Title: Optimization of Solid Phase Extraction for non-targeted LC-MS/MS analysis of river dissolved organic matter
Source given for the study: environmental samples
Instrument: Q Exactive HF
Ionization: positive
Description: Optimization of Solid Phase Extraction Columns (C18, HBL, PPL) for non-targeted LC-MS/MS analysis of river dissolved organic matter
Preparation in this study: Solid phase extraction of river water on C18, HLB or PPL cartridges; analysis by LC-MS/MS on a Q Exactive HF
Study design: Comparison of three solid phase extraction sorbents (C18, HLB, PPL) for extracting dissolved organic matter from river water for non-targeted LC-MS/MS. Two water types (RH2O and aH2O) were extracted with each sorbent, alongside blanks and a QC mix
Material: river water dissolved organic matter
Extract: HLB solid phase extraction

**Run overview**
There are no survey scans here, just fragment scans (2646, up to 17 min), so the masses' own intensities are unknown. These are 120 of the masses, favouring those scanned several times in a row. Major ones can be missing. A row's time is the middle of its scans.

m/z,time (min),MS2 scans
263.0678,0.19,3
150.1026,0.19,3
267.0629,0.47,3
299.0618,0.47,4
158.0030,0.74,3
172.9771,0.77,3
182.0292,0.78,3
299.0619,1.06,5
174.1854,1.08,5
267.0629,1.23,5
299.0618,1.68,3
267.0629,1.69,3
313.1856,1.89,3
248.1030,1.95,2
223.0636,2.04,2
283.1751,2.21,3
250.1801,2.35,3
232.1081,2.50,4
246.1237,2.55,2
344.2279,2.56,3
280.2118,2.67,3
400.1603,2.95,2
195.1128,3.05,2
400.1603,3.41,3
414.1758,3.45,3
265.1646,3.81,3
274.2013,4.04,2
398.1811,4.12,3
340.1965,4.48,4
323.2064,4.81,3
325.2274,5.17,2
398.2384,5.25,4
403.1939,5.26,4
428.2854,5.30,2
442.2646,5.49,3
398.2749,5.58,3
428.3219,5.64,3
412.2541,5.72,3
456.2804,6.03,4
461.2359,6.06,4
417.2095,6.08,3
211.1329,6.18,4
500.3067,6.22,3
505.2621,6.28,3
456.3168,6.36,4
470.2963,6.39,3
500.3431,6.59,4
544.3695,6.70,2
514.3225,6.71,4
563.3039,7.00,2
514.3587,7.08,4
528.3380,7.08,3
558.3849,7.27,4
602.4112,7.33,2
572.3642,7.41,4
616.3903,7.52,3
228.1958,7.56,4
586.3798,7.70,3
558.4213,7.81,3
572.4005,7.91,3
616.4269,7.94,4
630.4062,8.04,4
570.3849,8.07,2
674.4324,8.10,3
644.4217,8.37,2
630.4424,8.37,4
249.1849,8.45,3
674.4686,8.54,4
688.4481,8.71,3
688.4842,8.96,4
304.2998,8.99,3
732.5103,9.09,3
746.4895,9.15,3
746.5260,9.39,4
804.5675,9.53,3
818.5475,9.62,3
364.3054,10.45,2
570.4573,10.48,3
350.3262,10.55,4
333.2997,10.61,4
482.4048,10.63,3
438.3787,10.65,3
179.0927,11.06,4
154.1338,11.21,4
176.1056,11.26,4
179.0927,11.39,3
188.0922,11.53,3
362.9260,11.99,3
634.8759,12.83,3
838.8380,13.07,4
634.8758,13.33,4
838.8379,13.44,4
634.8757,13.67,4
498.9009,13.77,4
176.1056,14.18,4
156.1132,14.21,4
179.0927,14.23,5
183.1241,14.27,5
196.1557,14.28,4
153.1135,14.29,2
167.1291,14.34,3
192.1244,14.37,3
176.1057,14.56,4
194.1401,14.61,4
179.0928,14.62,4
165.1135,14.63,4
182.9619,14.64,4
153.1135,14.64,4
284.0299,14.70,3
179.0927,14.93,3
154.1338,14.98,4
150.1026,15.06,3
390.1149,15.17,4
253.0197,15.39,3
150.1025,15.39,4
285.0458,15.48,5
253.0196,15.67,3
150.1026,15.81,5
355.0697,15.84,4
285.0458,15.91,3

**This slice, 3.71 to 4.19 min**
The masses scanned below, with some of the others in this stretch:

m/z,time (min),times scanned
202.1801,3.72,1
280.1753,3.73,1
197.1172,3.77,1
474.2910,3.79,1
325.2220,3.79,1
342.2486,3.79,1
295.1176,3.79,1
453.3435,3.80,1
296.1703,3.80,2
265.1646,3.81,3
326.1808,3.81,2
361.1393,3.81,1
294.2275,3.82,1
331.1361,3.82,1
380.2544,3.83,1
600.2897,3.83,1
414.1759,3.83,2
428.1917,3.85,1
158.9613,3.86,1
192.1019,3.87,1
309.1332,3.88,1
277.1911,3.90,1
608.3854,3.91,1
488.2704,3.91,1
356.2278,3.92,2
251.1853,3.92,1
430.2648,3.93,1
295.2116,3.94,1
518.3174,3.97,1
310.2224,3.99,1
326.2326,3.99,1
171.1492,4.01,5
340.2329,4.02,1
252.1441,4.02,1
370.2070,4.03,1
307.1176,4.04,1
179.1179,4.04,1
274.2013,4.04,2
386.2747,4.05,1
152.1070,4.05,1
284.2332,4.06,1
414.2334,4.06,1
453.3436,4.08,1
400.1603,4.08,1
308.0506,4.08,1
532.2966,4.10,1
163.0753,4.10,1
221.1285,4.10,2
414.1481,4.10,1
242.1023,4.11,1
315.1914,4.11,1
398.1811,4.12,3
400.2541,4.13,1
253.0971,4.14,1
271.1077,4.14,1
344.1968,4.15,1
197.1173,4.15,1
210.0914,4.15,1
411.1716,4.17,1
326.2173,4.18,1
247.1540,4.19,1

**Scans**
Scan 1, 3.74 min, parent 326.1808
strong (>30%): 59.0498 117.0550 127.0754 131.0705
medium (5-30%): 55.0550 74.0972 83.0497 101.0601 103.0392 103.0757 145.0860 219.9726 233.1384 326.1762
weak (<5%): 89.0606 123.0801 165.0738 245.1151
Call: Ion C13H28NO8+, likely [M+NH4]+ of C13H24O8; structure open. A better scan would help confirm this. Confidence 0.86.
Annotated peaks: m/z 55.0550 C4H7+ | m/z 59.0498 C3H7O+ | m/z 83.0497 C5H7O+ | m/z 89.0606 C4H9O2+ | m/z 101.0601 C5H9O2+ | m/z 103.0392 C4H7O3+ | m/z 103.0757 C5H11O2+ | m/z 117.0550 C5H9O3+ | m/z 127.0754 C7H11O2+ | m/z 131.0705 C6H11O3+ | m/z 145.0860 C7H13O3+ | m/z 233.1384 C11H21O5+

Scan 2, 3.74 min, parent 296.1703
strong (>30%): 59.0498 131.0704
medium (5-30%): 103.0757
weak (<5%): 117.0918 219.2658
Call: Ion C12H26NO7+, likely [M+NH4]+ of C12H22O7; structure open. Confidence 0.91. Likely class: Carboxylic acids and derivatives.
Annotated peaks: m/z 59.0498 C3H7O+ | m/z 103.0757 C5H11O2+ | m/z 131.0704 C6H11O3+

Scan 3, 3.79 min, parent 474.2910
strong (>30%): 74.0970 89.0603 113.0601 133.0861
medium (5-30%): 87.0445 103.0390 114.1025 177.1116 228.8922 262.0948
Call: Ion formula C20H44NO11+; adduct and structure open. A better scan would help confirm this. Confidence 0.94.
Annotated peaks: m/z 87.0445 C4H7O2+ | m/z 89.0603 C4H9O2+ | m/z 103.0390 C4H7O3+ | m/z 113.0601 C6H9O2+ | m/z 133.0861 C6H13O3+ | m/z 177.1116 C8H17O4+

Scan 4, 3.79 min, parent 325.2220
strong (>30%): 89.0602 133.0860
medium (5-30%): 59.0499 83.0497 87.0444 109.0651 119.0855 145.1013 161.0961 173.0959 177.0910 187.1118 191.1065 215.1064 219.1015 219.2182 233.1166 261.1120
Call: Ion C15H33O7+, likely [M+H]+ of C15H32O7; structure open. Confidence 0.87.
Annotated peaks: m/z 59.0499 C3H7O+ | m/z 83.0497 C5H7O+ | m/z 87.0444 C4H7O2+ | m/z 89.0602 C4H9O2+ | m/z 109.0651 C7H9O+ | m/z 119.0855 C9H11+ | m/z 133.0860 C6H13O3+ | m/z 145.1013 C11H13+ | m/z 161.0961 C11H13O+ | m/z 173.0959 C12H13O+ | m/z 177.0910 C11H13O2+

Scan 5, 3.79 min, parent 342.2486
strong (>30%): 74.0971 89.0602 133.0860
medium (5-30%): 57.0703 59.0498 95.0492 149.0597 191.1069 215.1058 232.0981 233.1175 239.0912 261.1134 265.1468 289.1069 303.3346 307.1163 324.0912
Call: Elutes with scan 4, and the two masses fit one molecule, C15H32O7, as [M+H]+ there and [M+NH4]+ here. So this ion is probably C15H36NO7+.
Annotated peaks: m/z 57.0703 C4H9+ | m/z 59.0498 C3H7O+ | m/z 89.0602 C4H9O2+ | m/z 95.0492 C6H7O+ | m/z 133.0860 C6H13O3+ | m/z 149.0597 C9H9O2+

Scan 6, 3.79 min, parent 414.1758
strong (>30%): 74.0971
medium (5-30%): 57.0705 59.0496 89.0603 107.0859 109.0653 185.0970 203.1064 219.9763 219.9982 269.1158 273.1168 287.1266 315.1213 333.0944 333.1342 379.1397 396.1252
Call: Ion formula probably C19H28NO9+. Confidence 0.63.
Annotated peaks: m/z 57.0705 C4H9+ | m/z 59.0496 C3H7O+ | m/z 74.0971 C4H12N+ | m/z 89.0603 C4H9O2+ | m/z 107.0859 C8H11+ | m/z 109.0653 C7H9O+ | m/z 185.0970 C13H13O+ | m/z 203.1064 C13H15O2+ | m/z 333.1342 C18H21O6+ | m/z 379.1397 C19H23O8+
Possible structures for C19H27NO9 [M+H]+ (probability): CCN(CC)Cc1c(O)c(OC)c(O)c2c1C(=O)OC1C2OC(CO)C(O)C1O, p=0.16 | not listed, p=0.84

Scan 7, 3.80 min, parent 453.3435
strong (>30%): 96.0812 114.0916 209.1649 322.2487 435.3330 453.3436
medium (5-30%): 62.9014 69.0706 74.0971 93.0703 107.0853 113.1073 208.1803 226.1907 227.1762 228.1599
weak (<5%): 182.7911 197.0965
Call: Ion formula C24H45N4O4+; adduct and structure open. Confidence 0.99. Likely class: Lactams.
Annotated peaks: m/z 69.0706 C5H9+ | m/z 74.0971 C4H12N+ | m/z 93.0703 C7H9+ | m/z 96.0812 C6H10N+ | m/z 107.0853 C8H11+ | m/z 113.1073 C6H13N2+ | m/z 114.0916 C6H12NO+ | m/z 197.0965 C14H13O+ | m/z 208.1803 C12H22N3+ | m/z 209.1649 C12H21N2O+ | m/z 226.1907 C12H24N3O+ | m/z 227.1762 C12H23N2O2+ | m/z 228.1599 C12H22NO3+ | m/z 322.2487 C18H32N3O2+ | m/z 435.3330 C24H43N4O3+ | m/z 453.3436 C24H45N4O4+ (precursor)

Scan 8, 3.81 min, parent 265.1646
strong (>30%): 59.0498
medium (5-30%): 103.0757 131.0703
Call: Ion C12H25O6+, likely [M+H]+ of C12H24O6; structure open. Confidence 0.98.
Annotated peaks: m/z 59.0498 C3H7O+ | m/z 103.0757 C5H11O2+ | m/z 131.0703 C6H11O3+
Possible structures for C12H24O6 [M+H]+ (probability): CC(O)COC(C)COC(C)COC(C)C(=O)O (in silico), p=0.16 | 2-[2-(2-hydroxypropoxy)propoxy]propyl 2-hydroxypropanoate, CC(O)COC(C)COC(C)COC(=O)C(C)O, p=0.11 | CC(CO)OCC(C)OCC(C)OCC(O)C=O, p=0.03 | not listed, p=0.70

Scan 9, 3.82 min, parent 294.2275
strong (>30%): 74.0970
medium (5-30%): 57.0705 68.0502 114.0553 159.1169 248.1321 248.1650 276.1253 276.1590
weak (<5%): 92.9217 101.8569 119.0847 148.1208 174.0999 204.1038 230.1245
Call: Ion formula probably C14H32NO5+. Confidence 0.85.
Annotated peaks: m/z 57.0705 C4H9+ | m/z 68.0502 C4H6N+ | m/z 74.0970 C4H12N+ | m/z 114.0553 C5H8NO2+ | m/z 119.0847 C9H11+ | m/z 159.1169 C12H15+

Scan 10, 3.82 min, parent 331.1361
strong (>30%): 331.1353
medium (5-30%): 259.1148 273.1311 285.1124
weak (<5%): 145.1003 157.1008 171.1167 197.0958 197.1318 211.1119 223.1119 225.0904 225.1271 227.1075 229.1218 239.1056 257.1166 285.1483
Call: Comes out with scan 1, and together they fit one molecule, C13H24O8, as [M+NH4]+ there and [M+Na]+ here. The ion is then C13H24NaO8+.

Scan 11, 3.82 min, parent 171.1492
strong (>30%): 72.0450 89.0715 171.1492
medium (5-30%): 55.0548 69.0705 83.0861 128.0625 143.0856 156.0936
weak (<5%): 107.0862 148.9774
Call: Ion C9H19N2O+, likely [M+H]+ of C9H18N2O; structure open. Confidence 0.91.
Annotated peaks: m/z 55.0548 C4H7+ | m/z 69.0705 C5H9+ | m/z 72.0450 C3H6NO+ | m/z 83.0861 C6H11+ | m/z 89.0715 C3H9N2O+ | m/z 107.0862 C8H11+ | m/z 171.1492 C9H19N2O+ (precursor)
Possible structures for C9H18N2O [M+H]+ (probability): 3-Cyclohexyl-1,1-dimethylurea, CN(C)C(=O)NC1CCCCC1, p=0.37 | not listed, p=0.63

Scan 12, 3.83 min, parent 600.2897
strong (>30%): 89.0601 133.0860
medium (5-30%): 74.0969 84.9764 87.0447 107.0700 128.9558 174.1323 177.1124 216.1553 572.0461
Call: Ion formula probably C22H50NO15S+. A better scan would help confirm this. Confidence 0.79.
Annotated peaks: m/z 87.0447 C4H7O2+ | m/z 89.0601 C4H9O2+ | m/z 107.0700 C4H11O3+ | m/z 133.0860 C6H13O3+ | m/z 174.1323 C9H20NS+ | m/z 177.1124 C8H17O4+

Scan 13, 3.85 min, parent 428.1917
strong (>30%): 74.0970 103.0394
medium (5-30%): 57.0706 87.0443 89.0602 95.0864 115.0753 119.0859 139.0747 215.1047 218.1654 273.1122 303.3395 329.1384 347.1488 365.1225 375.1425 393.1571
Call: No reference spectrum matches. No confident formula. By mass alone: 119.0859 C9H11+, 115.0753 C6H11O2+, 103.0394 C4H7O3+, 89.0602 C4H9O2+, 87.0443 C4H7O2+.

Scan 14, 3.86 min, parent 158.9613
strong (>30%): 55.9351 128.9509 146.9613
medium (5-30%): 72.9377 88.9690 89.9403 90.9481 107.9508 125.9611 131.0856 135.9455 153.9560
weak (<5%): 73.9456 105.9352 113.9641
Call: Reads as salt cluster ion. Confidence 0.80.

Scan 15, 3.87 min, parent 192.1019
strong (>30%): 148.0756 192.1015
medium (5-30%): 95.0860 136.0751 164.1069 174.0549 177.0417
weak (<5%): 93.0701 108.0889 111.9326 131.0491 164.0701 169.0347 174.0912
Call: Ion formula C11H14NO2+; adduct and structure open. A better scan would help confirm this. Confidence 0.95.
Annotated peaks: m/z 93.0701 C7H9+ | m/z 95.0860 C7H11+ | m/z 131.0491 C9H7O+ | m/z 136.0751 C8H10NO+ | m/z 148.0756 C9H10NO+ | m/z 164.0701 C9H10NO2+ | m/z 164.1069 C10H14NO+ | m/z 174.0912 C11H12NO+ | m/z 192.1015 C11H14NO2+ (precursor)

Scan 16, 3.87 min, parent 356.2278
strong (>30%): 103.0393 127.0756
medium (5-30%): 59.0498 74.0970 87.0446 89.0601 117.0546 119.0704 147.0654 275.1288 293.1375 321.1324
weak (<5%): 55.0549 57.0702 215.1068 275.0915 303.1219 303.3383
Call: Ion formula probably C15H34NO8+. Confidence 0.85.
Annotated peaks: m/z 59.0498 C3H7O+ | m/z 87.0446 C4H7O2+ | m/z 89.0601 C4H9O2+ | m/z 103.0393 C4H7O3+ | m/z 117.0546 C5H9O3+ | m/z 119.0704 C5H11O3+ | m/z 127.0756 C7H11O2+ | m/z 147.0654 C6H11O4+

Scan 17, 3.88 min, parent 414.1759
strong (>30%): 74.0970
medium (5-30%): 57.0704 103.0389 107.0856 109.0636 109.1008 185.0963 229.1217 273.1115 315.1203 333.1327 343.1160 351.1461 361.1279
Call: Ion formula C19H28NO9+; adduct and structure open. Confidence 0.92.
Annotated peaks: m/z 57.0704 C4H9+ | m/z 103.0389 C4H7O3+ | m/z 107.0856 C8H11+ | m/z 109.1008 C8H13+ | m/z 185.0963 C13H13O+ | m/z 229.1217 C15H17O2+ | m/z 273.1115 C16H17O4+ | m/z 333.1327 C18H21O6+ | m/z 361.1279 C19H21O7+

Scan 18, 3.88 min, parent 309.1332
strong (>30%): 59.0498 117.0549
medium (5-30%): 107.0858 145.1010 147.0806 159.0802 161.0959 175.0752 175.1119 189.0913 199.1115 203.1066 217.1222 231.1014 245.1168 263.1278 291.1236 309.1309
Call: Ion C16H21O6+, likely [M+H]+ of C16H20O6; structure open. Confidence 0.87.
Annotated peaks: m/z 59.0498 C3H7O+ | m/z 107.0858 C8H11+ | m/z 117.0549 C5H9O3+ | m/z 145.1010 C11H13+ | m/z 147.0806 C10H11O+ | m/z 159.0802 C11H11O+ | m/z 161.0959 C11H13O+ | m/z 175.0752 C11H11O2+ | m/z 175.1119 C12H15O+ | m/z 189.0913 C12H13O2+ | m/z 199.1115 C14H15O+ | m/z 203.1066 C13H15O2+ | m/z 217.1222 C14H17O2+ | m/z 231.1014 C14H15O3+ | m/z 245.1168 C15H17O3+ | m/z 263.1278 C15H19O4+ | m/z 291.1236 C16H19O5+ | m/z 309.1309 C16H21O6+ (precursor)

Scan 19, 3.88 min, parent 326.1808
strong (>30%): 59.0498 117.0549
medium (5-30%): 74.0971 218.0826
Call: Ion C13H28NO8+, likely [M+NH4]+ of C13H24O8; structure open. Confidence 0.91.
Annotated peaks: m/z 59.0498 C3H7O+ | m/z 117.0549 C5H9O3+

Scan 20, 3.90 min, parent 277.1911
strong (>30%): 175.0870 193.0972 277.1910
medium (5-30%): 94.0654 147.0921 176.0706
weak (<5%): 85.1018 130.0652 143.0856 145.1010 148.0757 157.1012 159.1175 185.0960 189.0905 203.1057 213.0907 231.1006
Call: Ion C16H25N2O2+, likely [M+H]+ of C16H24N2O2; structure open. Confidence 0.76.
Annotated peaks: m/z 85.1018 C6H13+ | m/z 94.0654 C6H8N+ | m/z 145.1010 C11H13+ | m/z 147.0921 C9H11N2+ | m/z 148.0757 C9H10NO+ | m/z 159.1175 C12H15+ | m/z 175.0870 C10H11N2O+ | m/z 176.0706 C10H10NO2+ | m/z 185.0960 C13H13O+ | m/z 189.0905 C12H13O2+ | m/z 193.0972 C10H13N2O2+ | m/z 277.1910 C16H25N2O2+ (precursor)

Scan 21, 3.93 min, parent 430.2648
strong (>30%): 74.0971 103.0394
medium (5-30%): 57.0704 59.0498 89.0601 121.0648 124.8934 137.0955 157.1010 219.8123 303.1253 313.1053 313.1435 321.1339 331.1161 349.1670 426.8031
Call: Ion formula probably C18H40NO10+. Confidence 0.78.
Annotated peaks: m/z 57.0704 C4H9+ | m/z 59.0498 C3H7O+ | m/z 89.0601 C4H9O2+ | m/z 103.0394 C4H7O3+ | m/z 121.0648 C8H9O+ | m/z 137.0955 C9H13O+ | m/z 157.1010 C12H13+

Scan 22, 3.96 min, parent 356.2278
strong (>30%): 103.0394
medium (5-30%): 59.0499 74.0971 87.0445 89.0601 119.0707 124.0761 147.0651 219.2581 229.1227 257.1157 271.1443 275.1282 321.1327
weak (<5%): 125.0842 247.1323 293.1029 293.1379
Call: Ion formula C15H34NO8+; adduct and structure open. Confidence 0.93.
Annotated peaks: m/z 59.0499 C3H7O+ | m/z 87.0445 C4H7O2+ | m/z 89.0601 C4H9O2+ | m/z 103.0394 C4H7O3+ | m/z 119.0707 C5H11O3+ | m/z 147.0651 C6H11O4+

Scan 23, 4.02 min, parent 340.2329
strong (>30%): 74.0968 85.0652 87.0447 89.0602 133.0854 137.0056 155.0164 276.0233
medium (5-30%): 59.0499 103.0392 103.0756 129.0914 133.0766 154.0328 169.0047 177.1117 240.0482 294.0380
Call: Ion formula probably C15H34NO7+. This ion alone may not settle the call. Confidence 0.74.
Annotated peaks: m/z 59.0499 C3H7O+ | m/z 85.0652 C5H9O+ | m/z 87.0447 C4H7O2+ | m/z 89.0602 C4H9O2+ | m/z 103.0392 C4H7O3+ | m/z 103.0756 C5H11O2+ | m/z 129.0914 C7H13O2+ | m/z 133.0854 C6H13O3+ | m/z 177.1117 C8H17O4+

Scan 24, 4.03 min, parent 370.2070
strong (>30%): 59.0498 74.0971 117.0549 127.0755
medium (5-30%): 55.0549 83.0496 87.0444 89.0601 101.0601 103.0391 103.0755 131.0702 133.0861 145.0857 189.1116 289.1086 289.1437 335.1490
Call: Ion formula probably C15H32NO9+. Confidence 0.51.
Annotated peaks: m/z 55.0549 C4H7+ | m/z 59.0498 C3H7O+ | m/z 83.0496 C5H7O+ | m/z 87.0444 C4H7O2+ | m/z 89.0601 C4H9O2+ | m/z 101.0601 C5H9O2+ | m/z 103.0391 C4H7O3+ | m/z 103.0755 C5H11O2+ | m/z 117.0549 C5H9O3+ | m/z 127.0755 C7H11O2+ | m/z 131.0702 C6H11O3+ | m/z 133.0861 C6H13O3+ | m/z 145.0857 C7H13O3+ | m/z 189.1116 C9H17O4+

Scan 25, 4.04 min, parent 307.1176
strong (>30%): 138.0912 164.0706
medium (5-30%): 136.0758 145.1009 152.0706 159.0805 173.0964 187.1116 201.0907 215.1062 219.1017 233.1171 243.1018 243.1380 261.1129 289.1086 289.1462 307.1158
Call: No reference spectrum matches. No confident formula. Mass differences fit H2O to 289.1086, CH2O2 to 261.1129, CH2O2 + H2O to 243.1018, C2H2O3 to 233.1171. By mass alone: 152.0706 C8H10NO2+, 145.1009 C11H13+, 138.0912 C8H12NO+, 136.0758 C8H10NO+. Often a marker: 136.0758 (tyrosine immonium); isomers are possible.

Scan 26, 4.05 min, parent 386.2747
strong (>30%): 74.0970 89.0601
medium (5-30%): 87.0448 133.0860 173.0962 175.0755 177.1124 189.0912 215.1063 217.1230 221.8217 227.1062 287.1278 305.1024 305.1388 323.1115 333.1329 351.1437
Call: Ion formula probably C17H40NO8+. Confidence 0.53.
Annotated peaks: m/z 87.0448 C4H7O2+ | m/z 89.0601 C4H9O2+ | m/z 133.0860 C6H13O3+ | m/z 173.0962 C12H13O+ | m/z 175.0755 C11H11O2+ | m/z 177.1124 C8H17O4+ | m/z 189.0912 C12H13O2+

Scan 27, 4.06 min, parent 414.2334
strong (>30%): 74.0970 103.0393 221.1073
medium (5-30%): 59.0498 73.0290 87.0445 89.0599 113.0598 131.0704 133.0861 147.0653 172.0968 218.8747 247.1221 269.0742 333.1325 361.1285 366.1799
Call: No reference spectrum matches. No confident formula. By mass alone: 172.0968 C8H14NO3+, 147.0653 C6H11O4+, 133.0861 C6H13O3+, 131.0704 C6H11O3+, 113.0598 C6H9O2+, 103.0393 C4H7O3+, 89.0599 C4H9O2+, 87.0445 C4H7O2+, 73.0290 C3H5O2+.

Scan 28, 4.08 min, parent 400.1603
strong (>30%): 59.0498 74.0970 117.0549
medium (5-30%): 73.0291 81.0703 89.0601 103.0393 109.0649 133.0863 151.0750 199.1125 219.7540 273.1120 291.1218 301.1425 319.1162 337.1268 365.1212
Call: Ion formula probably C18H26NO9+. The call may need more than this one scan. Confidence 0.54.
Annotated peaks: m/z 59.0498 C3H7O+ | m/z 73.0291 C3H5O2+ | m/z 81.0703 C6H9+ | m/z 89.0601 C4H9O2+ | m/z 103.0393 C4H7O3+ | m/z 109.0649 C7H9O+ | m/z 117.0549 C5H9O3+ | m/z 133.0863 C6H13O3+ | m/z 151.0750 C9H11O2+ | m/z 199.1125 C14H15O+ | m/z 273.1120 C16H17O4+

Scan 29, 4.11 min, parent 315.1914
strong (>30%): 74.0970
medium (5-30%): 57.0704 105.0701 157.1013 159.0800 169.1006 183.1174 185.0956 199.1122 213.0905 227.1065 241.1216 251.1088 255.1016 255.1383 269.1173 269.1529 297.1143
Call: Ion formula probably C15H27N2O5+. The call may need more than this one scan. Confidence 0.73.
Annotated peaks: m/z 57.0704 C4H9+ | m/z 74.0970 C4H12N+ | m/z 105.0701 C8H9+ | m/z 157.1013 C12H13+ | m/z 159.0800 C11H11O+ | m/z 169.1006 C13H13+ | m/z 183.1174 C14H15+ | m/z 185.0956 C13H13O+ | m/z 199.1122 C14H15O+

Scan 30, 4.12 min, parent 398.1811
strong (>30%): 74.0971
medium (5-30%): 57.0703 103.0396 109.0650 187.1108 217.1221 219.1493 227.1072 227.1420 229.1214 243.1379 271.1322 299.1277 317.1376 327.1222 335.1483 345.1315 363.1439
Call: Ion formula probably C19H28NO8+. Confidence 0.70.
Annotated peaks: m/z 57.0703 C4H9+ | m/z 74.0971 C4H12N+ | m/z 103.0396 C4H7O3+ | m/z 109.0650 C7H9O+ | m/z 217.1221 C14H17O2+ | m/z 243.1379 C16H19O2+ | m/z 271.1322 C17H19O3+ | m/z 299.1277 C18H19O4+ | m/z 327.1222 C19H19O5+ | m/z 363.1439 C19H23O7+

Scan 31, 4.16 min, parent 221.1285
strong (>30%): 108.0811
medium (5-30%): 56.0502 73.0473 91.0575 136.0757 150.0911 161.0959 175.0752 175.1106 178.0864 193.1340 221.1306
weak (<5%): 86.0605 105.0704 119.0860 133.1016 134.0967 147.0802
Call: Ion C12H17N2O2+, likely [M+H]+ of C12H16N2O2; structure open. Confidence 0.75.
Annotated peaks: m/z 56.0502 C3H6N+ | m/z 86.0605 C4H8NO+ | m/z 105.0704 C8H9+ | m/z 108.0811 C7H10N+ | m/z 133.1016 C10H13+ | m/z 136.0757 C8H10NO+ | m/z 150.0911 C9H12NO+ | m/z 161.0959 C11H13O+ | m/z 175.0752 C11H11O2+ | m/z 178.0864 C10H12NO2+ | m/z 193.1340 C11H17N2O+ | m/z 221.1306 C12H17N2O2+ (precursor)

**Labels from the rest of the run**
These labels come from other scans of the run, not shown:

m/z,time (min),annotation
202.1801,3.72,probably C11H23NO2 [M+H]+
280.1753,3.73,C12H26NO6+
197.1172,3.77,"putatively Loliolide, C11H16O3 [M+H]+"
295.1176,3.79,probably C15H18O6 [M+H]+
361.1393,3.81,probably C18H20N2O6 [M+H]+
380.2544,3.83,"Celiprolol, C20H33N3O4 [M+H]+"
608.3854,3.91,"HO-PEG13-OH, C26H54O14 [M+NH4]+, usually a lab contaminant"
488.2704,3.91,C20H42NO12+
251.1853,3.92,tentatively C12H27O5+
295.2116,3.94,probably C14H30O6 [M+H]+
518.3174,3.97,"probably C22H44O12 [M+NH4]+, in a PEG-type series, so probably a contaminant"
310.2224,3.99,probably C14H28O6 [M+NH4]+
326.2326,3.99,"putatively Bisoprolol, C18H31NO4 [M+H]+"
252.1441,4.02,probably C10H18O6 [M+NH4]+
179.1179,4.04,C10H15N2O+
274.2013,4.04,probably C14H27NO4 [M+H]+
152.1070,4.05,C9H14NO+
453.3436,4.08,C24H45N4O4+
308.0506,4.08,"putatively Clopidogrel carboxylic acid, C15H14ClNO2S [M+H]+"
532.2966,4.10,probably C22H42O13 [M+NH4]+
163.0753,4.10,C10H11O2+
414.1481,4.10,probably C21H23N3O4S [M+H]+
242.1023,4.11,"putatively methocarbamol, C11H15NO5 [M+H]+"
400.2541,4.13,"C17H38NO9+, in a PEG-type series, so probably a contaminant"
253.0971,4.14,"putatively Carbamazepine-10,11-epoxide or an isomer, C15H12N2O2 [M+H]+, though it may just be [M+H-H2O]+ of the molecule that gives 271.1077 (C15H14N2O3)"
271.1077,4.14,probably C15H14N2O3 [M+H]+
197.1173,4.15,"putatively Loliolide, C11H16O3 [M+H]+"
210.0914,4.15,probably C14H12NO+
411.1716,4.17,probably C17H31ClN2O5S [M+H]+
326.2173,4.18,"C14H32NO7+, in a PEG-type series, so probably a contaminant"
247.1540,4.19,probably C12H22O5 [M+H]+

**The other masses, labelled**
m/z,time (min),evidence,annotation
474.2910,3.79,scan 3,"probably C20H44NO11+, in a PEG-type series, so probably a contaminant"
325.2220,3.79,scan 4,probably C15H32O7 [M+H]+
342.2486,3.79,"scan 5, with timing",probably [M+NH4]+ of the molecule that gives 325.2220 (C15H32O7)
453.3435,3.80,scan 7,C24H45N4O4+
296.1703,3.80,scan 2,probably C12H22O7 [M+NH4]+
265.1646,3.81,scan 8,probably C12H24O6 [M+H]+
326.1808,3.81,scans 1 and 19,"probably C13H24O8 [M+NH4]+, in a PEG-type series, so probably a contaminant"
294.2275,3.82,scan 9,tentatively C14H32NO5+
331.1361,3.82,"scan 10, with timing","probably [M+Na]+ of the molecule that gives 326.1808 (C13H24O8), in a PEG-type series, so probably a contaminant"
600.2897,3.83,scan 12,tentatively C22H50NO15S+
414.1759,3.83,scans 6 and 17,tentatively C19H28NO9+
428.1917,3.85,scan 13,unknown
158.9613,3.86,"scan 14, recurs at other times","probably a salt cluster ion (perhaps background, or a peak's tail)"
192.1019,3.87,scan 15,probably C11H14NO2+
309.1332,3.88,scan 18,probably C16H20O6 [M+H]+
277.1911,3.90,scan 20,probably C16H24N2O2 [M+H]+
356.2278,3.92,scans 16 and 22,"tentatively C15H34NO8+, in a PEG-type series, so probably a contaminant"
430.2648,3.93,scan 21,"tentatively C18H40NO10+, in a PEG-type series, so probably a contaminant"
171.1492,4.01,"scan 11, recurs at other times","probably C9H18N2O [M+H]+ (perhaps background, or a peak's tail)"
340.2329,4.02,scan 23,tentatively C15H34NO7+
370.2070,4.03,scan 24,"tentatively C15H32NO9+, in a PEG-type series, so probably a contaminant"
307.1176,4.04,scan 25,unknown
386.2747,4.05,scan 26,tentatively C17H40NO8+
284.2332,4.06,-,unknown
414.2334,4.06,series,"likely a PEG-type polymer or detergent, one of a series 44.026 Da apart in neutral mass"
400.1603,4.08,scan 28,tentatively C18H26NO9+
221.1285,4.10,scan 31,probably C12H16N2O2 [M+H]+
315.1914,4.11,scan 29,tentatively C15H27N2O5+
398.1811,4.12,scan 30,tentatively C19H28NO8+
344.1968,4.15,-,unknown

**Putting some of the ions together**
- At 3.79 min, 2 masses probably come from one molecule, C15H32O7: 325.2220 [M+H]+ and 342.2486 [M+NH4]+.
- At 3.81 min, 2 masses probably come from one molecule, C13H24O8, in a PEG-type series, so probably a contaminant: 326.1808 [M+NH4]+ and 331.1361 [M+Na]+.